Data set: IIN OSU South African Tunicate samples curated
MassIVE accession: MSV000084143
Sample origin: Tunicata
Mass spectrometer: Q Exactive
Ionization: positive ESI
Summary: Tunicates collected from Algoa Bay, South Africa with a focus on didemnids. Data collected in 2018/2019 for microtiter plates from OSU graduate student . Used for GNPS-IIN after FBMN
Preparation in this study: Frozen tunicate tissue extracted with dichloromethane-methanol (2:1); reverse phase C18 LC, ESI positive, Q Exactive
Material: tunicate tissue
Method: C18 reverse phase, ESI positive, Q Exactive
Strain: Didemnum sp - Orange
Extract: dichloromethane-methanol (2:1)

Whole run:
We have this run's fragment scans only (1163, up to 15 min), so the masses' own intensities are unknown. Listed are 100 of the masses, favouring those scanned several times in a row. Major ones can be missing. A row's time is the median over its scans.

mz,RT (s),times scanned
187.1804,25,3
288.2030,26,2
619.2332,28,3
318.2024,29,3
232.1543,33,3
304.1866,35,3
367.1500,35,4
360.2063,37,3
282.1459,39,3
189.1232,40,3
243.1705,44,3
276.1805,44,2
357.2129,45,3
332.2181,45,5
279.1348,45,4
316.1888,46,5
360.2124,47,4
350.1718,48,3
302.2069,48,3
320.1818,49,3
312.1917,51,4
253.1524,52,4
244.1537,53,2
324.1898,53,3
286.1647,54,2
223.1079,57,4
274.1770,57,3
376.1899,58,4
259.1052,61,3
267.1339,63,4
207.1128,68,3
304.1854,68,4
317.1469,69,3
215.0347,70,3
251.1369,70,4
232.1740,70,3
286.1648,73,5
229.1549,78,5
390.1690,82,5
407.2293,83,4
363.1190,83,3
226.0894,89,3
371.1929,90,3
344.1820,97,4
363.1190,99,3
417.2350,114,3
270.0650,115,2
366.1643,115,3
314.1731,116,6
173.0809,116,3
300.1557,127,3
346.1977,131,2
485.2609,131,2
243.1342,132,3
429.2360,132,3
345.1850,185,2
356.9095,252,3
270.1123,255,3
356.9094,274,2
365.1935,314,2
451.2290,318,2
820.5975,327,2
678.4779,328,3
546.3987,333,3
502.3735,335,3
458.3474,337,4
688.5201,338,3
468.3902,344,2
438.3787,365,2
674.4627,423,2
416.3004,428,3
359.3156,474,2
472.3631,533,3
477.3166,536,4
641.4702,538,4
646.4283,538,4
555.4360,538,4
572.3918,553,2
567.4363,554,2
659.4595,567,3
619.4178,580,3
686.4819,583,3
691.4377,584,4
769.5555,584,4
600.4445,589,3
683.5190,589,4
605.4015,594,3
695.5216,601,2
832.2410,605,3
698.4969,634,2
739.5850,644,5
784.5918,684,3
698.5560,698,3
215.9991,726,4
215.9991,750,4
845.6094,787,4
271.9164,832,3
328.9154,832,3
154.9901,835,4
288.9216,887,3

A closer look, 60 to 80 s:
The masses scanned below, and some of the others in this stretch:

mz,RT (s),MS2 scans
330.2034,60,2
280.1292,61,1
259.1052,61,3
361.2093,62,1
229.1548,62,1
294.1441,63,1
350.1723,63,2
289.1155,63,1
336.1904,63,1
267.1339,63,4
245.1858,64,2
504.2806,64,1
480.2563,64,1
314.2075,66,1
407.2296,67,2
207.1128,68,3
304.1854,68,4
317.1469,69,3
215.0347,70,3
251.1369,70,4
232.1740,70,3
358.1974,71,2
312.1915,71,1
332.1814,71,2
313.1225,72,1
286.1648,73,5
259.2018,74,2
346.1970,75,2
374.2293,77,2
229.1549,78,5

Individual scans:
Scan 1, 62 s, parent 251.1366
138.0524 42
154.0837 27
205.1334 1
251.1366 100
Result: C11H20N2NaO3+; most likely C11H20N2O3 as [M+Na]+. No structure assigned. Estimated probability 0.98. Class: Carboxylic acids and derivatives.
Structure candidates for C11H20N2O3 [M+Na]+, most likely first: Leucylproline, CC(C)CC(N)C(=O)N1CCCC1C(=O)O, p=14%; H-Ile-Pro-OH, CCC(C)C(N)C(=O)N1CCCC1C(=O)O, p=8%; Pro-ile, CCC(C)C(NC(=O)C1CCCN1)C(=O)O, p=6%; other, p=72%
Assigned peaks: 138.0524: C5H9NNaO2+; 154.0837: C6H13NNaO2+ (loss of C5H7NO); 251.1366: C11H20N2NaO3+ precursor

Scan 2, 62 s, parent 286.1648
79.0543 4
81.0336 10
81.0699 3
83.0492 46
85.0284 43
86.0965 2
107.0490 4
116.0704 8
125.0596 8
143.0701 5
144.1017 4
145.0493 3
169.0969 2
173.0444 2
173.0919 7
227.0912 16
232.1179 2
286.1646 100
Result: [M+H]+ of CAR 7:2;O, C14H23NO5 (rule-based lipid annotation). The places of the oxygens and of any double bond are not determined.
Assigned peaks: 79.0543: C6H7+; 81.0336: C5H5O+; 81.0699: C6H9+; 83.0492: C5H7O+; 85.0284: C4H5O2+; 86.0965: C5H12N+; 107.0490: C7H7O+; 116.0704: C5H10NO2+; 125.0596: C7H9O2+; 143.0701: C7H11O3+; 144.1017: C7H14NO2+; 145.0493: C6H9O4+; 173.0444: C7H9O5+; 227.0912: C11H15O5+ (loss of C3H9N); 232.1179: C10H18NO5+ (loss of C4H6); 286.1646: C14H24NO5+ precursor

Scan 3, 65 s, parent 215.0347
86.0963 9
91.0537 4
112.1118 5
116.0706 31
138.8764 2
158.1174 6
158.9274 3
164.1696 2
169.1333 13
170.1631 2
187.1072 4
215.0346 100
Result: Small ions: 91.0537 C7H7+. No formula scored well. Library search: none.

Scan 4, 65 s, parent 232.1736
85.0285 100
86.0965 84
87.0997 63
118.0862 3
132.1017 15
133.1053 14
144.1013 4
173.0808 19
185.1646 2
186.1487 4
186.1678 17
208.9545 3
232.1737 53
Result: C11H23N2O3+; most likely C11H22N2O3 as [M+H]+. No structure assigned. What was isolated is the M+1 isotope of that ion. Estimated probability 0.76.

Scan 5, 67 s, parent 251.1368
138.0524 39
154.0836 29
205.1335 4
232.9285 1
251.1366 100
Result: C11H20N2NaO3+; most likely C11H20N2O3 as [M+Na]+. No structure assigned. Estimated probability 0.98. Class: Carboxylic acids and derivatives.
Structure candidates for C11H20N2O3 [M+Na]+, most likely first: Leucylproline, CC(C)CC(N)C(=O)N1CCCC1C(=O)O, p=20%; H-Ile-Pro-OH, CCC(C)C(N)C(=O)N1CCCC1C(=O)O, p=13%; Pro-ile, CCC(C)C(NC(=O)C1CCCN1)C(=O)O, p=5%; other, p=62%
Assigned peaks: 138.0524: C5H9NNaO2+; 154.0836: C6H13NNaO2+ (loss of C5H7NO); 251.1366: C11H20N2NaO3+ precursor

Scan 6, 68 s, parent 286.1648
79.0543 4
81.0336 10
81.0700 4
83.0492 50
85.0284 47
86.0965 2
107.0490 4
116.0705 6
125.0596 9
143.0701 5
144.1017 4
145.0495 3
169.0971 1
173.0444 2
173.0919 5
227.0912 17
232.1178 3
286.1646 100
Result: [M+H]+ of CAR 7:2;O, C14H23NO5 (rule-based lipid annotation).
Assigned peaks: 79.0543: C6H7+; 81.0336: C5H5O+; 81.0700: C6H9+; 83.0492: C5H7O+; 85.0284: C4H5O2+; 107.0490: C7H7O+; 116.0705: C5H10NO2+; 125.0596: C7H9O2+; 143.0701: C7H11O3+; 144.1017: C7H14NO2+; 145.0495: C6H9O4+; 173.0444: C7H9O5+; 227.0912: C11H15O5+ (loss of C3H9N); 232.1178: C10H18NO5+ (loss of C4H6); 286.1646: C14H24NO5+ precursor

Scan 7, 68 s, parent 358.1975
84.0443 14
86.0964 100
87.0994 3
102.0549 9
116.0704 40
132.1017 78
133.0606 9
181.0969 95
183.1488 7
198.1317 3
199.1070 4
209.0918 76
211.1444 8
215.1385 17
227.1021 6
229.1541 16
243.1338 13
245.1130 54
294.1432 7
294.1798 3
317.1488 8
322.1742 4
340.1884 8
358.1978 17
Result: C16H28N3O6+; most likely C16H27N3O6 as [M+H]+. No structure assigned. Estimated probability 0.97. Class: Carboxylic acids and derivatives.
Assigned peaks: 84.0443: C4H6NO+; 86.0964: C5H12N+; 102.0549: C4H8NO2+; 116.0704: C5H10NO2+; 132.1017: C6H14NO2+; 133.0606: C4H9N2O3+; 181.0969: C9H13N2O2+; 183.1488: C10H19N2O+; 199.1070: C9H15N2O3+; 209.0918: C10H13N2O3+; 211.1444: C11H19N2O2+; 215.1385: C10H19N2O3+; 227.1021: C10H15N2O4+; 229.1541: C11H21N2O3+; 243.1338: C11H19N2O4+; 245.1130: C10H17N2O5+; 294.1432: C14H20N3O4+; 340.1884: C16H26N3O5+ (loss of H2O); 358.1978: C16H28N3O6+ precursor

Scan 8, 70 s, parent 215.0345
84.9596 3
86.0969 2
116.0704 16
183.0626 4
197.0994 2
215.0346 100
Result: No formula scored well. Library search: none.

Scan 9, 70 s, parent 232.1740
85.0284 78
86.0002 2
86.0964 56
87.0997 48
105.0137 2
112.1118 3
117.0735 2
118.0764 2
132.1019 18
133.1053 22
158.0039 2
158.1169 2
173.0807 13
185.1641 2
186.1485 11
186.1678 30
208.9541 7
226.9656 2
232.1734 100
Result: C11H23N2O3+; most likely C11H22N2O3 as [M+H]+. No structure assigned. What was isolated is the M+1 isotope of that ion. Estimated probability 0.78.

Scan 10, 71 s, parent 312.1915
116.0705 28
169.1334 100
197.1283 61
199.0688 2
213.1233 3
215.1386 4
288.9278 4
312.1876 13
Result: C15H26N3O4+; most likely C15H25N3O4 as [M+H]+. No structure assigned. Estimated probability 0.99. Class: Carboxylic acids and derivatives.
Structure candidates for C15H25N3O4 [M+H]+, most likely first: Pro-Val-Pro, CC(C)C(NC(=O)C1CCCN1)C(=O)N1CCCC1C(=O)O, p=48%; Val-pro-pro, CC(C)C(N)C(=O)N1CCCC1C(=O)N1CCCC1C(=O)O, p=11%; other, p=41%
Assigned peaks: 116.0705: C5H10NO2+; 169.1334: C9H17N2O+; 197.1283: C10H17N2O2+

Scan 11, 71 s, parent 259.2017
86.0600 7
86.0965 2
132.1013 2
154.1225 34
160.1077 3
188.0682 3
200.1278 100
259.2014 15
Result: Ion formula C13H27N2O3+; adduct and structure open. Estimated probability 0.97. Class: Carboxylic acids and derivatives.
Structure candidates for C13H27N2O3 [M]+, most likely first: CCC(C)C(NC(=O)CCC[N+](C)(C)C)C(=O)O (in silico), p=21%; CC(C)CC(NC(=O)CCC[N+](C)(C)C)C(=O)O (in silico), p=3%; other, p=76%
Assigned peaks: 86.0600: C4H8NO+; 154.1225: C9H16NO+; 200.1278: C10H18NO3+ (loss of C3H9N); 259.2014: C13H27N2O3+ precursor

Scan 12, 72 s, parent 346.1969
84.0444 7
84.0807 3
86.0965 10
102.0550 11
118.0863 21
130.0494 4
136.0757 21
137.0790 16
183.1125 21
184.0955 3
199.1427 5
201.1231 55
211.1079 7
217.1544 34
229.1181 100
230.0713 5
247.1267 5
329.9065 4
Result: C15H28N3O6+; most likely C15H27N3O6 as [M+H]+. No structure assigned. Estimated probability 0.95.
Structure candidates for C15H27N3O6 [M+H]+, most likely first: Glu-Val-Val, CC(C)C(NC(=O)C(NC(=O)C(N)CCC(=O)O)C(C)C)C(=O)O, p=45%; Val-Glu-Val, CC(C)C(N)C(=O)NC(CCC(=O)O)C(=O)NC(C(=O)O)C(C)C, p=4%; Leu-Asp-Val, CC(C)CC(N)C(=O)NC(CC(=O)O)C(=O)NC(C(=O)O)C(C)C, p=3%; other, p=48%
Assigned peaks: 84.0444: C4H6NO+; 86.0965: C5H12N+; 102.0550: C4H8NO2+; 118.0863: C5H12NO2+; 130.0494: C5H8NO3+; 136.0757: C8H10NO+; 183.1125: C9H15N2O2+; 201.1231: C9H17N2O3+; 211.1079: C10H15N2O3+; 217.1544: C10H21N2O3+; 229.1181: C10H17N2O4+

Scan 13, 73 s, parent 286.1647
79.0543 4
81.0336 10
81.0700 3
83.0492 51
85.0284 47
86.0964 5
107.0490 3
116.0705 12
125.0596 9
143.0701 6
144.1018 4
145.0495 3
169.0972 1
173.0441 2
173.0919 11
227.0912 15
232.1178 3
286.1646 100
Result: CAR 7:2;O, C14H23NO5, [M+H]+; acylcarnitine by its class-specific fragments.
Assigned peaks: 79.0543: C6H7+; 81.0336: C5H5O+; 81.0700: C6H9+; 83.0492: C5H7O+; 85.0284: C4H5O2+; 86.0964: C5H12N+; 107.0490: C7H7O+; 116.0705: C5H10NO2+; 125.0596: C7H9O2+; 143.0701: C7H11O3+; 144.1018: C7H14NO2+; 145.0495: C6H9O4+; 173.0441: C7H9O5+; 227.0912: C11H15O5+ (loss of C3H9N); 232.1178: C10H18NO5+ (loss of C4H6); 286.1646: C14H24NO5+ precursor

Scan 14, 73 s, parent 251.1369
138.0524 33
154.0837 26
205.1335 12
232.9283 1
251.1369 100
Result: C11H20N2NaO3+; most likely C11H20N2O3 as [M+Na]+. No structure assigned. Estimated probability 0.93. Class: Carboxylic acids and derivatives. This ion alone may not settle the call.
Assigned peaks: 138.0524: C5H9NNaO2+; 154.0837: C6H13NNaO2+ (loss of C5H7NO); 251.1369: C11H20N2NaO3+ precursor

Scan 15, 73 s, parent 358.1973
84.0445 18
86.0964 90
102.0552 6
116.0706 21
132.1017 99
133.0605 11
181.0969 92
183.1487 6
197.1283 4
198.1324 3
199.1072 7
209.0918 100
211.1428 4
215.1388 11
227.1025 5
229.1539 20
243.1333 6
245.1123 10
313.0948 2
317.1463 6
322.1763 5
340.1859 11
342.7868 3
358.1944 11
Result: C16H28N3O6+; most likely C16H27N3O6 as [M+H]+. No structure assigned. Estimated probability 0.99. Class: Carboxylic acids and derivatives.
Assigned peaks: 84.0445: C4H6NO+; 86.0964: C5H12N+; 102.0552: C4H8NO2+; 116.0706: C5H10NO2+; 132.1017: C6H14NO2+; 133.0605: C4H9N2O3+; 181.0969: C9H13N2O2+; 183.1487: C10H19N2O+; 197.1283: C10H17N2O2+; 199.1072: C9H15N2O3+; 209.0918: C10H13N2O3+; 211.1428: C11H19N2O2+; 215.1388: C10H19N2O3+; 227.1025: C10H15N2O4+; 229.1539: C11H21N2O3+; 243.1333: C11H19N2O4+; 245.1123: C10H17N2O5+; 322.1763: C16H24N3O4+ (loss of 2 H2O); 340.1859: C16H26N3O5+ (loss of H2O); 358.1944: C16H28N3O6+ precursor

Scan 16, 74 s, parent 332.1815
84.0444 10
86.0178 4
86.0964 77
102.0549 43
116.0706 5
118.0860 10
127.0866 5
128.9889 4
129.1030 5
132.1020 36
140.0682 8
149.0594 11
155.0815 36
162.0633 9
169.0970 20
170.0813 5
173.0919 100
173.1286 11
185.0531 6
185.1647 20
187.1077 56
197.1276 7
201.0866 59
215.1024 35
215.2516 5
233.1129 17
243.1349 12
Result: C14H26N3O6+; most likely C14H25N3O6 as [M+H]+. No structure assigned. Estimated probability 0.97.
Structure candidates for C14H25N3O6 [M+H]+, most likely first: Glu-Ala-Leu, CC(C)CC(NC(=O)C(C)NC(=O)C(N)CCC(=O)O)C(=O)O, p=8%; Glu-Ala-Ile, CCC(C)C(NC(=O)C(C)NC(=O)C(N)CCC(=O)O)C(=O)O, p=5%; other, p=87%
Assigned peaks: 84.0444: C4H6NO+; 86.0964: C5H12N+; 102.0549: C4H8NO2+; 116.0706: C5H10NO2+; 118.0860: C5H12NO2+; 127.0866: C6H11N2O+; 129.1030: C6H13N2O+; 132.1020: C6H14NO2+; 149.0594: C9H9O2+; 155.0815: C7H11N2O2+; 169.0970: C8H13N2O2+; 170.0813: C8H12NO3+; 173.0919: C7H13N2O3+; 173.1286: C8H17N2O2+; 185.1647: C10H21N2O+; 187.1077: C8H15N2O3+; 197.1276: C10H17N2O2+; 201.0866: C8H13N2O4+; 215.1024: C9H15N2O4+; 233.1129: C9H17N2O5+ (loss of C5H9NO); 243.1349: C11H19N2O4+ (loss of C3H7NO2)

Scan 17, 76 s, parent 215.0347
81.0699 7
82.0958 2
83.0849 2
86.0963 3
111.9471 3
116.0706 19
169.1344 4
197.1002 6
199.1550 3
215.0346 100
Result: No formula scored well. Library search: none.

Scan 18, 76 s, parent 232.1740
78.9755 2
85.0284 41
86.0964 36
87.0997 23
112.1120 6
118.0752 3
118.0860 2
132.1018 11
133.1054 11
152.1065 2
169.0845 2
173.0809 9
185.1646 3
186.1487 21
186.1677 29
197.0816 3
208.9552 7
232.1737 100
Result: Tentative composition C11H23N2O3+. What was isolated is the M+1 isotope of that ion. Estimated probability 0.61.

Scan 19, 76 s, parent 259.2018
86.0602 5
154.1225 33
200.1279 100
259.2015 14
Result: Tentative composition C13H27N2O3+. Estimated probability 0.76. Class: Carboxylic acids and derivatives.
Assigned peaks: 86.0602: C4H8NO+; 154.1225: C9H16NO+; 200.1279: C10H18NO3+ (loss of C3H9N); 259.2015: C13H27N2O3+ precursor

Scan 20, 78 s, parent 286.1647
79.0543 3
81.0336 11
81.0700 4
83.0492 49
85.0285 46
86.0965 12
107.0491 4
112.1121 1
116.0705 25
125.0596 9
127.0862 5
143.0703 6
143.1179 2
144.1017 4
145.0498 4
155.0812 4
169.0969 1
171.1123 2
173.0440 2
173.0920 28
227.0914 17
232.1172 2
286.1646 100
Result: Fragments are those of a acylcarnitine. Mass fits CAR 7:2;O, C14H23NO5, as [M+H]+.
Assigned peaks: 79.0543: C6H7+; 81.0336: C5H5O+; 81.0700: C6H9+; 83.0492: C5H7O+; 85.0285: C4H5O2+; 86.0965: C5H12N+; 107.0491: C7H7O+; 116.0705: C5H10NO2+; 125.0596: C7H9O2+; 143.0703: C7H11O3+; 144.1017: C7H14NO2+; 145.0498: C6H9O4+; 227.0914: C11H15O5+ (loss of C3H9N); 232.1172: C10H18NO5+ (loss of C4H6); 286.1646: C14H24NO5+ precursor

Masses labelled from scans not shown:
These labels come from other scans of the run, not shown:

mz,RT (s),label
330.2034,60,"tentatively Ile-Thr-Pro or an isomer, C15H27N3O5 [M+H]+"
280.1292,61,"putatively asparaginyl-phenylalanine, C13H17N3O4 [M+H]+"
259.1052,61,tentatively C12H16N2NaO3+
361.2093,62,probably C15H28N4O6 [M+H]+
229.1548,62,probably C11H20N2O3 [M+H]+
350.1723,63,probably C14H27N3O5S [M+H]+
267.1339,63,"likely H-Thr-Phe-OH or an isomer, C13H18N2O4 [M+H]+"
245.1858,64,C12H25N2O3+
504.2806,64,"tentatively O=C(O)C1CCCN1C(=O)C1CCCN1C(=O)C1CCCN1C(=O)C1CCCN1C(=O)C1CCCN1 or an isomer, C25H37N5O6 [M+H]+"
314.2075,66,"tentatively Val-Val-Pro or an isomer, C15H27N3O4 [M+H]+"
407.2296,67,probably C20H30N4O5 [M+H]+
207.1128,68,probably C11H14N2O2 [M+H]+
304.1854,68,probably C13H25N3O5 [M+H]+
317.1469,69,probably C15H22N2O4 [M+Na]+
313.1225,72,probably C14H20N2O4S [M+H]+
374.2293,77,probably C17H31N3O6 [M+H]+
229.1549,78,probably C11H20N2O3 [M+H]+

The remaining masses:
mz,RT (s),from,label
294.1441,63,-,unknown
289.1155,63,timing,probably [M+Na]+ of the molecule that gives 267.1339 (likely H-Thr-Phe-OH or an isomer)
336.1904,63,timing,probably [M+Na]+ of the molecule that gives 314.2075 (tentatively Val-Val-Pro or an isomer)
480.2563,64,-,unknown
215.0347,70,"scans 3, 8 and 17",unknown
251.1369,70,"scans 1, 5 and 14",probably C11H20N2O3 [M+Na]+
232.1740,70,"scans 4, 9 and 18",perhaps an isotope peak of C11H23N2O3+
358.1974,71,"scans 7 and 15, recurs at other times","probably C16H27N3O6 [M+H]+ (perhaps background, or a peak's tail)"
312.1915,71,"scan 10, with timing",probably [M+NH4]+ of the molecule that gives 317.1469 (C15H22N2O4)
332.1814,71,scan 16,probably C14H25N3O6 [M+H]+
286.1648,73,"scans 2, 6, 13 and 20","CAR 7:2;O, C14H23NO5 [M+H]+"
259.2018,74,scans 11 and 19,C13H27N2O3+
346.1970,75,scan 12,probably C15H27N3O6 [M+H]+

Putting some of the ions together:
- At 63 s, 2 masses probably come from one molecule, likely H-Thr-Phe-OH or an isomer (C13H18N2O4): 267.1339 [M+H]+ and 289.1155 [M+Na]+.
- At 66 s, 2 masses probably come from one molecule, tentatively Val-Val-Pro or an isomer (C15H27N3O4): 314.2075 [M+H]+ and 336.1904 [M+Na]+.
- At 69 s, 2 masses probably come from one molecule, C15H22N2O4: 317.1469 [M+Na]+ and 312.1915 [M+NH4]+.